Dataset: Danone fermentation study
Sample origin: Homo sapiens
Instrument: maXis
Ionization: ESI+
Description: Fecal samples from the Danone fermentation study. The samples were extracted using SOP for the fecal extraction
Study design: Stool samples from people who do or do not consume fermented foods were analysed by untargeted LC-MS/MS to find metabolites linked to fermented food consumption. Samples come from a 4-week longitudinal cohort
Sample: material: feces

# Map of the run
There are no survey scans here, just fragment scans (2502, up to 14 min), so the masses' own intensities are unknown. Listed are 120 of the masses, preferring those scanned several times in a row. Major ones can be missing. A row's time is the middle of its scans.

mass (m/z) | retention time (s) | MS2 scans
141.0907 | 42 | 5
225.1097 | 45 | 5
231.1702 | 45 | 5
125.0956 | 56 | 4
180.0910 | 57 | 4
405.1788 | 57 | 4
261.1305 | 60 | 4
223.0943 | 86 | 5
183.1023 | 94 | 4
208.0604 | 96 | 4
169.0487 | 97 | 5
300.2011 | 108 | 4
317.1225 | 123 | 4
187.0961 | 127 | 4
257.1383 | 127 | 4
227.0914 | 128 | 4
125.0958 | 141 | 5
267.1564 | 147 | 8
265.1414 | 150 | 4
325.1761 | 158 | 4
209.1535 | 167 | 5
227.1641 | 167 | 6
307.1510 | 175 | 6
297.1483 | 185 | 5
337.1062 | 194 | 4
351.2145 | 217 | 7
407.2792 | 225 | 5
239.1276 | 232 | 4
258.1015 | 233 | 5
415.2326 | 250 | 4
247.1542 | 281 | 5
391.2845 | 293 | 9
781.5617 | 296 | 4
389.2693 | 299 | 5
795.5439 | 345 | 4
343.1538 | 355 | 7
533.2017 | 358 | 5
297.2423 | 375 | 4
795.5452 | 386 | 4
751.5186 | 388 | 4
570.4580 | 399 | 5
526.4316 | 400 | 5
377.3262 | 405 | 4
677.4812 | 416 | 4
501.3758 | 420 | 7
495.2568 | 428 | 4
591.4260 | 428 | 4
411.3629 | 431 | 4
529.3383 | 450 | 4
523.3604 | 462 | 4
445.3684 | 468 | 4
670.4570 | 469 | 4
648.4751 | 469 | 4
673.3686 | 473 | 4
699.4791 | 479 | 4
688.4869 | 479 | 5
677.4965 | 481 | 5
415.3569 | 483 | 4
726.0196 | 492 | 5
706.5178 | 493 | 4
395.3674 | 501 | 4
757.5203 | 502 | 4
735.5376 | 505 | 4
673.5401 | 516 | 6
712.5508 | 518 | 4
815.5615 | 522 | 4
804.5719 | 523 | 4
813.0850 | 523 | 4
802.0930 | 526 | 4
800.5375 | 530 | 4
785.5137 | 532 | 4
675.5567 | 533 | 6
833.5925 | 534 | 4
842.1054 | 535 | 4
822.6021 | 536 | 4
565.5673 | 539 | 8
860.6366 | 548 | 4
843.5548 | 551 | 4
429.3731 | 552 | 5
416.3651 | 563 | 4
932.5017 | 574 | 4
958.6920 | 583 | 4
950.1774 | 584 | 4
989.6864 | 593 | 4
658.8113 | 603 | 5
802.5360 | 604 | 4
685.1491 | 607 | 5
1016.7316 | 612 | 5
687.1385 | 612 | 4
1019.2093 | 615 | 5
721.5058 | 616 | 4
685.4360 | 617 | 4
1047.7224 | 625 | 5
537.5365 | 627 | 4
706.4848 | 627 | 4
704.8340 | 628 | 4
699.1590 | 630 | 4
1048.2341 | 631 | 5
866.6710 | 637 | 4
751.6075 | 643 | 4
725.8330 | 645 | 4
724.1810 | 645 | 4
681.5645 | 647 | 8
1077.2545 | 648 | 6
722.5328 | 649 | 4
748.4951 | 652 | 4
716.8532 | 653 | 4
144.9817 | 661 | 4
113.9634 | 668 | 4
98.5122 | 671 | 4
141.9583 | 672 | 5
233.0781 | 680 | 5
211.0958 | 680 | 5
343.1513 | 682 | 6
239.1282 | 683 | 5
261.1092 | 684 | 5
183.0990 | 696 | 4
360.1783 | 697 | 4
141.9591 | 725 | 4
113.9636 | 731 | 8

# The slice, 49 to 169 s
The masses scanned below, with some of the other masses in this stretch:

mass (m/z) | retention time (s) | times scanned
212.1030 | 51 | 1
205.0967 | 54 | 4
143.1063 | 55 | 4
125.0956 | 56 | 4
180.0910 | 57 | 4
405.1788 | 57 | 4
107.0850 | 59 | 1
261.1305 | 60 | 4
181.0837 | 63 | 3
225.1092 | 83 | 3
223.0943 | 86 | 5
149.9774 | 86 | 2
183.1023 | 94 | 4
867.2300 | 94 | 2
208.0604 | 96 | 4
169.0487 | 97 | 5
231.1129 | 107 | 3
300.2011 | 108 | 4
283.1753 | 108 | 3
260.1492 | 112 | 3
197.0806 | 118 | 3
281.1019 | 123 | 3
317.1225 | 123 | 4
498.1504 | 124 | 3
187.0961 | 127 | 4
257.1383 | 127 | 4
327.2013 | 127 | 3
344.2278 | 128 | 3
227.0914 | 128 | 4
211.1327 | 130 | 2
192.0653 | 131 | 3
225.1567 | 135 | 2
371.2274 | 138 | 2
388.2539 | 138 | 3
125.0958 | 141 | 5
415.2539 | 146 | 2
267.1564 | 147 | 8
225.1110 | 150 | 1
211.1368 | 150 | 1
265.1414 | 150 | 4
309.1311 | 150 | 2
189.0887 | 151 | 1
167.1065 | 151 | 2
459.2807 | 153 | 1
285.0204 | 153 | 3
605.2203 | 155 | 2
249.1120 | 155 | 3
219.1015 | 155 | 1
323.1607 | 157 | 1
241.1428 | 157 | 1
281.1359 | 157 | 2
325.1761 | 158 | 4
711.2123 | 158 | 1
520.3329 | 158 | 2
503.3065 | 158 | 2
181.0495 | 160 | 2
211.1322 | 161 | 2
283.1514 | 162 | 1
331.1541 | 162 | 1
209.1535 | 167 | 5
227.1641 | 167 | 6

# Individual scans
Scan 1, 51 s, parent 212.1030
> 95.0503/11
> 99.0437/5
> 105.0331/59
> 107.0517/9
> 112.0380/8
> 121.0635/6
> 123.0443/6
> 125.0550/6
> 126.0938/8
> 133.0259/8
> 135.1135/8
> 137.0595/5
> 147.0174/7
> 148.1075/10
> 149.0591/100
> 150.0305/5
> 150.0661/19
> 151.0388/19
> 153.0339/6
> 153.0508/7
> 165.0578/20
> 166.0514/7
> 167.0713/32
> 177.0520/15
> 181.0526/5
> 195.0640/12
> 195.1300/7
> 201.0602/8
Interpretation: C9H14N3O3+; most likely C9H13N3O3 as [M+H]+. No structure assigned.

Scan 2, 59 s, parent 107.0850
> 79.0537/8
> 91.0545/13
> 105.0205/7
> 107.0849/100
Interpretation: Ion formula probably C8H11+.
Fragment ions:
- m/z 79.0537 C6H7+
- m/z 91.0545 C7H7+
- m/z 107.0849 C8H11+ (precursor)

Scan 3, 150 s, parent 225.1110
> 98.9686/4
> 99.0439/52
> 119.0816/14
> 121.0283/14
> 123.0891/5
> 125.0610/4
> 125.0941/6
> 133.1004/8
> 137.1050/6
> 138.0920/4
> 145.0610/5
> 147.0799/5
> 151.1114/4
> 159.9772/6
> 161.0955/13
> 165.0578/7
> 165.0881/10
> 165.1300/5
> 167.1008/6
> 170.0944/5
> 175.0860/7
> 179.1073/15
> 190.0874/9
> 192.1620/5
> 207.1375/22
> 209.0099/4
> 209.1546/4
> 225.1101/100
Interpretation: Neutral losses: CH2O2 + H2O to 161.0955. Low-mass fragments fit 151.1114 C10H15O+, 133.1004 C10H13+, 119.0816 C4H11N2O2+, 99.0439 C5H7O2+. Formula: undetermined. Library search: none.

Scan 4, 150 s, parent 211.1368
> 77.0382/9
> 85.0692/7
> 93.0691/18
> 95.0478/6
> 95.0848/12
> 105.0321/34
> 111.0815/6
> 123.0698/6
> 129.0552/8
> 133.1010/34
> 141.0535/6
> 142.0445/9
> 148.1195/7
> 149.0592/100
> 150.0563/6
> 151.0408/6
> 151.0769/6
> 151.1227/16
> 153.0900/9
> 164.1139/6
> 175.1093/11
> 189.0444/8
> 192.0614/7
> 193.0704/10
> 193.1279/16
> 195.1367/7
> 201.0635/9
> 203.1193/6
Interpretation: Formula: undetermined. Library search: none.

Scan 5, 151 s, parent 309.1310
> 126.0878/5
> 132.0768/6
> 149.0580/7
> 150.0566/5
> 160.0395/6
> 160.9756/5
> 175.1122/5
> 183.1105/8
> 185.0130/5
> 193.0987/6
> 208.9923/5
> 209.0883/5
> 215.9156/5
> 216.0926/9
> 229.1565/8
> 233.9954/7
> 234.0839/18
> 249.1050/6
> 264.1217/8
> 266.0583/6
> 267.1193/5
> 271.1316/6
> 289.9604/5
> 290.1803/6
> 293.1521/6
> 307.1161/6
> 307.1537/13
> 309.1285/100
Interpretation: Ion formula probably C14H22NaO6+. A better scan would help confirm this.

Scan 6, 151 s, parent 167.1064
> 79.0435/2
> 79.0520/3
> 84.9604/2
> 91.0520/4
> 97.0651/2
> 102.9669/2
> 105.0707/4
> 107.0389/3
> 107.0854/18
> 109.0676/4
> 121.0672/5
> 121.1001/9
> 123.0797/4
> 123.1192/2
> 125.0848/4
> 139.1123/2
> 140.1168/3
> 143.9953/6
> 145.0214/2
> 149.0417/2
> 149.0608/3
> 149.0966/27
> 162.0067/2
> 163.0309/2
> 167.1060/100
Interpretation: C10H15O2+; most likely C10H14O2 as [M+H]+. No structure assigned. A better scan would help confirm this.
Fragment ions:
- m/z 97.0651 C6H9O+
- m/z 107.0854 C8H11+
- m/z 121.1001 C9H13+
- m/z 123.0797 C8H11O+
- m/z 139.1123 C9H15O+
- m/z 149.0966 C10H13O+
- m/z 167.1060 C10H15O2+ (precursor)
Candidates for C10H14O2 [M+H]+, with the chance of each:
- Camphorquinone, CC12CCC(C(=O)C1=O)C2(C)C, p=32%
- Idramantone, O=C1C2CC3CC1CC(O)(C3)C2, p=19%
- 1,2,5-trimethyl-8-oxabicyclo[3.2.1]oct-6-en-3-one, CC1C(=O)CC2(C)C=CC1(C)O2, p=8%
- Oxocamphor, CC1(C)C2CCC1(C=O)C(=O)C2, p=4%
- none of these, p=37%

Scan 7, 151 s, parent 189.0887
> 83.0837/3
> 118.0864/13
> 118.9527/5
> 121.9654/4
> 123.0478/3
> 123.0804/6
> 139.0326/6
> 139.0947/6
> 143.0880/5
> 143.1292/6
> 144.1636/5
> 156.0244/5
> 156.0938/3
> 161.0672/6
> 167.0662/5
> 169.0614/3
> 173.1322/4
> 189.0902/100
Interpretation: Comes out with scan 6, and the two masses fit one molecule, C10H14O2, as [M+H]+ there and [M+Na]+ here. From this scan alone: Low-mass fragments fit 123.0804 C8H11O+, 118.0864 C5H12NO2+. Formula: undetermined. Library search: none.

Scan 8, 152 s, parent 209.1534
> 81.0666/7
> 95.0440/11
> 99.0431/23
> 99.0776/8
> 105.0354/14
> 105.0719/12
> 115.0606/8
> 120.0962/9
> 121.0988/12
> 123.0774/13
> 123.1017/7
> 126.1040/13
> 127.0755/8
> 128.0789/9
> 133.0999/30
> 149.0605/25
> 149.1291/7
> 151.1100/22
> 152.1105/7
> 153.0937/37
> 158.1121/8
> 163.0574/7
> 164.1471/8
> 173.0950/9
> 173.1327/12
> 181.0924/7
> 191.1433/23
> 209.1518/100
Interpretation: Ion formula C13H21O2+; adduct and structure open.

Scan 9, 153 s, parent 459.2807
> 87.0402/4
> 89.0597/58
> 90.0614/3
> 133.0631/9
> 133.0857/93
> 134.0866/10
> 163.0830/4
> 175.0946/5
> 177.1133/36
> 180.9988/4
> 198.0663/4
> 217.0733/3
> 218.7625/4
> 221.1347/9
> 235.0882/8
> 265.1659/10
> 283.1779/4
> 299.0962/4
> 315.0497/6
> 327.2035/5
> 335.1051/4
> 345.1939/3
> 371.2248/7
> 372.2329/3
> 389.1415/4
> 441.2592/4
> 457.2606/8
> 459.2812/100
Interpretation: Likely decaethylene glycol, OCCOCCOCCOCCOCCOCCOCCOCCOCCOCCO (C20H42O11, [M+H]+). Likely class: Organooxygen compounds. A better scan would help confirm this.
Fragment ions:
- m/z 89.0597 C4H9O2+ (*CCOCCO)
- m/z 133.0857 C6H13O3+ (*CCOCCOCCO)
- m/z 459.2812 C20H43O11+ (precursor)
Candidates for C20H42O11 [M+H]+, with the chance of each:
- decaethylene glycol, OCCOCCOCCOCCOCCOCCOCCOCCOCCOCCO, p=74%
- none of these, p=26%

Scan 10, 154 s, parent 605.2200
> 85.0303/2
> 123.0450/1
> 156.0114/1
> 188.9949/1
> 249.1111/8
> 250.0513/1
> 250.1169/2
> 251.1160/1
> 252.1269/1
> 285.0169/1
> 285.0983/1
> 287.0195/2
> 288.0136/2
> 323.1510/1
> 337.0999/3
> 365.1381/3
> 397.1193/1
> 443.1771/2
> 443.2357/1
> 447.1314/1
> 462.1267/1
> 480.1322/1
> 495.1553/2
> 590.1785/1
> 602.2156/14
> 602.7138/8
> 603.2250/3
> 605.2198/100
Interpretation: Ion formula C28H38NaO13+; adduct and structure open. A better scan would help confirm this.

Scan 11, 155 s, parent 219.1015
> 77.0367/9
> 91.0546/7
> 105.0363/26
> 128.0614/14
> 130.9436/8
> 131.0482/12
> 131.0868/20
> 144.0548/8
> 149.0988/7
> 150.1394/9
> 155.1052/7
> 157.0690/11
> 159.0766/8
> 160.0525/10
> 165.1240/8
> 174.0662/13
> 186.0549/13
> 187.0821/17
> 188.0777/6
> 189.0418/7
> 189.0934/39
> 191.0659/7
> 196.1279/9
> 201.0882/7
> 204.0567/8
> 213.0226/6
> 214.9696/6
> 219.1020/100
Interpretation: Ion formula probably C13H15O3+.

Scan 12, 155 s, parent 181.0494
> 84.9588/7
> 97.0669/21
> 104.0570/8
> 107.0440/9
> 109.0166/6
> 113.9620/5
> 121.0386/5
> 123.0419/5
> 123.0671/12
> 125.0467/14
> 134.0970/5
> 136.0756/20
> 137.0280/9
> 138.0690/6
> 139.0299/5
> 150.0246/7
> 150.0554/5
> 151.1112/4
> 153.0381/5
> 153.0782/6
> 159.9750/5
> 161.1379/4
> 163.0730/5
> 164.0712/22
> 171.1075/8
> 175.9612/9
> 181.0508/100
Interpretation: Formula: undetermined. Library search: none.

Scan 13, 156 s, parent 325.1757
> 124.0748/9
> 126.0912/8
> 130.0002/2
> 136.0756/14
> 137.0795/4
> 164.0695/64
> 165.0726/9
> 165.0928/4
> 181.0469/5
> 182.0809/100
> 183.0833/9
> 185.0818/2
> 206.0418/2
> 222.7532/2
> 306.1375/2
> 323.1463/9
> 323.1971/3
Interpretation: Ion formula probably C16H25N2O5+. A better scan would help confirm this.
Fragment ions:
- m/z 124.0748 C7H10NO+
- m/z 126.0912 C7H12NO+
- m/z 136.0756 C8H10NO+
- m/z 164.0695 C9H10NO2+
- m/z 182.0809 C9H12NO3+

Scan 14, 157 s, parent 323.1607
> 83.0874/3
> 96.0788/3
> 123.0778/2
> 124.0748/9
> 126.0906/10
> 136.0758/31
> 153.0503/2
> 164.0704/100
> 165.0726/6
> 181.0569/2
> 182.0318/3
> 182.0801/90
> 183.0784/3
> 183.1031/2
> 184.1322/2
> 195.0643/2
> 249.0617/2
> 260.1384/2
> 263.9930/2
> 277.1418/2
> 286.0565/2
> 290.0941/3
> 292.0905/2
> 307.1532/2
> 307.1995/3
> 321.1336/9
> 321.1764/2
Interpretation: Ion formula probably C16H23N2O5+.
Fragment ions:
- m/z 124.0748 C7H10NO+
- m/z 126.0906 C7H12NO+
- m/z 136.0758 C8H10NO+
- m/z 164.0704 C9H10NO2+
- m/z 182.0801 C9H12NO3+

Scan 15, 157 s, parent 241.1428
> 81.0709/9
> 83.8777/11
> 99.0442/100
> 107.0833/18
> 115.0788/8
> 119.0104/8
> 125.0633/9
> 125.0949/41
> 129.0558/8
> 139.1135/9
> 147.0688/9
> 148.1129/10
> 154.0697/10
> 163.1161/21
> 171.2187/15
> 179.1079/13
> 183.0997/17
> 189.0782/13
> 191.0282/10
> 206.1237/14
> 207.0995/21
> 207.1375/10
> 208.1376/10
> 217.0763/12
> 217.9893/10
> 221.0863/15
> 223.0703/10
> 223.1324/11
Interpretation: Ion formula probably C13H21O4+. A better scan would help confirm this.

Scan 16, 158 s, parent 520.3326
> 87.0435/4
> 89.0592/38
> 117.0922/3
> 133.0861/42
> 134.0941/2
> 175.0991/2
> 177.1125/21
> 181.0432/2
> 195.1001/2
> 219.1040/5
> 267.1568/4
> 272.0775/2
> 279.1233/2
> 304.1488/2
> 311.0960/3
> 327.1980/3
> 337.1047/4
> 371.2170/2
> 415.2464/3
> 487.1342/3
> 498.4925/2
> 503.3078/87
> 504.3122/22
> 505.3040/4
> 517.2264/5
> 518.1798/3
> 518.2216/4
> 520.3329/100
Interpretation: Ion formula C22H50NO12+; adduct and structure open. A better scan would help confirm this.

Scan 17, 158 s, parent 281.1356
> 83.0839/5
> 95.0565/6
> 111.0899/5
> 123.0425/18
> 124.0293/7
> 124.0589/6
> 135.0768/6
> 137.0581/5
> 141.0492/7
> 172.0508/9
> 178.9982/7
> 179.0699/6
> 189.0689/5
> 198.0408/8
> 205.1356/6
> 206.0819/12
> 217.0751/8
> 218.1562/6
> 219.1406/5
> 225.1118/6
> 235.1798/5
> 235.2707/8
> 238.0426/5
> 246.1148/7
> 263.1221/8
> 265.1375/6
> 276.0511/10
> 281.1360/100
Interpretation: Neutral losses: C6H10O4 to 135.0768. Formula: undetermined. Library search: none.

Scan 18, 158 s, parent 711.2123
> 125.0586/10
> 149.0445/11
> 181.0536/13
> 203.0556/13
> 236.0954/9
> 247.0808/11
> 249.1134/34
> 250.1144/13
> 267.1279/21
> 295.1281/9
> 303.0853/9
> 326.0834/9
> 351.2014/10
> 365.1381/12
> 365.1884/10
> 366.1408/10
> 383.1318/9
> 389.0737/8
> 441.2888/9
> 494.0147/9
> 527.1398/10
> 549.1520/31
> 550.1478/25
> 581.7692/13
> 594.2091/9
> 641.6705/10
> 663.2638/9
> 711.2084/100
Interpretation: Ion formula probably C30H40NaO18+. A better scan would help confirm this.

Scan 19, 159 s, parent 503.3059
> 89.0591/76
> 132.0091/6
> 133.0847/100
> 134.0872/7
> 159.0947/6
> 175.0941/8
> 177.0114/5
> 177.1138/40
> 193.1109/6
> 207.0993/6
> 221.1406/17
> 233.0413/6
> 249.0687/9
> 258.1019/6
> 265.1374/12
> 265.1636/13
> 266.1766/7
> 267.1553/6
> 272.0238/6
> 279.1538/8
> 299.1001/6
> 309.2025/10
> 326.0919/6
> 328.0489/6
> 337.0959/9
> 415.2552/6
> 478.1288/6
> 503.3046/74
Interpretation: Likely undecaethylene glycol, OCCOCCOCCOCCOCCOCCOCCOCCOCCOCCOCCO (C22H46O12, [M+H]+). Likely class: Organooxygen compounds.
Fragment ions:
- m/z 89.0591 C4H9O2+ (*CCOCCO)
- m/z 133.0847 C6H13O3+ (*CCOCCOCCO)
- m/z 265.1636 C12H25O6+ (*CCOCCOCCOCCOCCOCCO)
- m/z 503.3046 C22H47O12+ (precursor)
Candidates for C22H46O12 [M+H]+, with the chance of each:
- undecaethylene glycol, OCCOCCOCCOCCOCCOCCOCCOCCOCCOCCOCCO, p=85%
- none of these, p=15%

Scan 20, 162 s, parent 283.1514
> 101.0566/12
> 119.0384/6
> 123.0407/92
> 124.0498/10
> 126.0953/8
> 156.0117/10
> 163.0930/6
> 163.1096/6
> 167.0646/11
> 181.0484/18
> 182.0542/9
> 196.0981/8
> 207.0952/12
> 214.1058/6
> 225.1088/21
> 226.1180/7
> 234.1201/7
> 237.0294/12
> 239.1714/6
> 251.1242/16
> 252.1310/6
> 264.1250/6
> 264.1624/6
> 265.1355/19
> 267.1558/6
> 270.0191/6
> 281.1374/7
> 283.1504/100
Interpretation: Neutral losses: CH4O to 251.1242. Low-mass fragments fit 124.0498 C5H6N3O+. Formula: undetermined. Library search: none.

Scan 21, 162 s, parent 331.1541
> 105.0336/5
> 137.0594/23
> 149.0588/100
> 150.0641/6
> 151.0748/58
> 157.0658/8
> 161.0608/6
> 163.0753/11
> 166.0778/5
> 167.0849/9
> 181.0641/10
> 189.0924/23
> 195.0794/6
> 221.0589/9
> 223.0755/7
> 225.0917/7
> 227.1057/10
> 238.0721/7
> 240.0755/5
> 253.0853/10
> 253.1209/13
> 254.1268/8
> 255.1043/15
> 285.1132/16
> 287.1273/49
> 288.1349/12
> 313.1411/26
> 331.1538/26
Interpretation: C19H23O5+; most likely C19H22O5 as [M+H]+. No structure assigned.
Fragment ions:
- m/z 105.0336 C7H5O+
- m/z 137.0594 C8H9O2+
- m/z 149.0588 C9H9O2+
- m/z 151.0748 C9H11O2+
- m/z 163.0753 C10H11O2+
- m/z 167.0849 C13H11+
- m/z 181.0641 C13H9O+
- m/z 195.0794 C14H11O+
- m/z 227.1057 C15H15O2+
- m/z 253.0853 C16H13O3+
- m/z 253.1209 C17H17O2+
- m/z 287.1273 C17H19O4+
- m/z 288.1349 C17H20O4+•
- m/z 331.1538 C19H23O5+ (precursor)

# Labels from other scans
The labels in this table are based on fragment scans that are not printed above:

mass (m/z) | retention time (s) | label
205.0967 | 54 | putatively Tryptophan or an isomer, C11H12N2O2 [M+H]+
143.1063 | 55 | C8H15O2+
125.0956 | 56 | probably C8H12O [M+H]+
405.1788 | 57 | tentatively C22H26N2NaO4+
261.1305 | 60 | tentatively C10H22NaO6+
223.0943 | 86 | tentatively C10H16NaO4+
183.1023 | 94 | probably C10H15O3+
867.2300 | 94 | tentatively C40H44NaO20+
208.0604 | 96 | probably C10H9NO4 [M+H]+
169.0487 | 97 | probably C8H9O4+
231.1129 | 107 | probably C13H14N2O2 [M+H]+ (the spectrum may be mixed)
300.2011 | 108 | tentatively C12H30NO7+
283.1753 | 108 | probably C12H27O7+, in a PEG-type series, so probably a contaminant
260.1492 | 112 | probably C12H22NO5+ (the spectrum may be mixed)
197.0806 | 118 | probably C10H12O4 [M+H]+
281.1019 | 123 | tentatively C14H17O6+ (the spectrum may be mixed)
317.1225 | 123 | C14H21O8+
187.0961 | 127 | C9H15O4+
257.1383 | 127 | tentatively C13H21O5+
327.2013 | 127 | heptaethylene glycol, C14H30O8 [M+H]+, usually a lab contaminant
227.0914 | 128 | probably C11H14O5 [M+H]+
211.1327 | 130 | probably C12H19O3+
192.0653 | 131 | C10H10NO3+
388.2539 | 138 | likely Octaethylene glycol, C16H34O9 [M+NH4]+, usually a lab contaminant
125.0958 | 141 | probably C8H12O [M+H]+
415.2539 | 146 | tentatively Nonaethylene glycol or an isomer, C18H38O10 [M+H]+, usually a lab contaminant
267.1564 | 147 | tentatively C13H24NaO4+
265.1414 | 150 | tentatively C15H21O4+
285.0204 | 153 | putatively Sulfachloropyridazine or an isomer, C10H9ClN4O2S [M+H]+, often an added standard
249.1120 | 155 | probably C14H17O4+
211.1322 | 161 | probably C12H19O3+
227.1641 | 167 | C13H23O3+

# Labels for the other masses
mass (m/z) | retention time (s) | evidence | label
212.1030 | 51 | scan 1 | probably C9H13N3O3 [M+H]+
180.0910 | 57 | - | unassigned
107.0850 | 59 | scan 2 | tentatively C8H11+
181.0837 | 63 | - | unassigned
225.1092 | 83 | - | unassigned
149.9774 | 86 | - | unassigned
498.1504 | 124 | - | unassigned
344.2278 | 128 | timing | probably [M+NH4]+ of the molecule that gives 327.2013 (heptaethylene glycol), usually a lab contaminant
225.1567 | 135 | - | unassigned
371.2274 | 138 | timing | probably [M+H]+ of the molecule that gives 388.2539 (likely Octaethylene glycol), usually a lab contaminant
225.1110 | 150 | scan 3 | unassigned
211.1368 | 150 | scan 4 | unassigned
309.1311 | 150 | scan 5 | tentatively C14H22NaO6+
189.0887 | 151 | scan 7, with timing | probably [M+Na]+ of the molecule that gives 167.1065 (C10H14O2)
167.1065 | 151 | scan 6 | probably C10H14O2 [M+H]+
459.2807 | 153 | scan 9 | likely decaethylene glycol, C20H42O11 [M+H]+, usually a lab contaminant
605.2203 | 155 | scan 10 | probably C28H38NaO13+
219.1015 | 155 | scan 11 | tentatively C13H15O3+
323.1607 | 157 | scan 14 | tentatively C16H23N2O5+
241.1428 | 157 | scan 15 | tentatively C13H21O4+
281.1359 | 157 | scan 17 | unassigned
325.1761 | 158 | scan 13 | tentatively C16H25N2O5+
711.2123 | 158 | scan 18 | tentatively C30H40NaO18+
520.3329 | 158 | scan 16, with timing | probably [M+NH4]+ of the molecule that gives 503.3065 (likely undecaethylene glycol), usually a lab contaminant
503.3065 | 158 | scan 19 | likely undecaethylene glycol, C22H46O12 [M+H]+, usually a lab contaminant
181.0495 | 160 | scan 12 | unassigned
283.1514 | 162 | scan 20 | unassigned
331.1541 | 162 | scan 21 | probably C19H22O5 [M+H]+
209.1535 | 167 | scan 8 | probably C13H21O2+

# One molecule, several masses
- At 127 s, 2 masses probably come from one molecule, heptaethylene glycol (C14H30O8), usually a lab contaminant: 327.2013 [M+H]+ and 344.2278 [M+NH4]+.
- At 138 s, 2 masses probably come from one molecule, likely Octaethylene glycol (C16H34O9), usually a lab contaminant: 388.2539 [M+NH4]+ and 371.2274 [M+H]+.
- At 151 s, 2 masses probably come from one molecule, C10H14O2: 167.1065 [M+H]+ and 189.0887 [M+Na]+.
- At 158 s, 2 masses probably come from one molecule, likely undecaethylene glycol (C22H46O12), usually a lab contaminant: 503.3065 [M+H]+ and 520.3329 [M+NH4]+.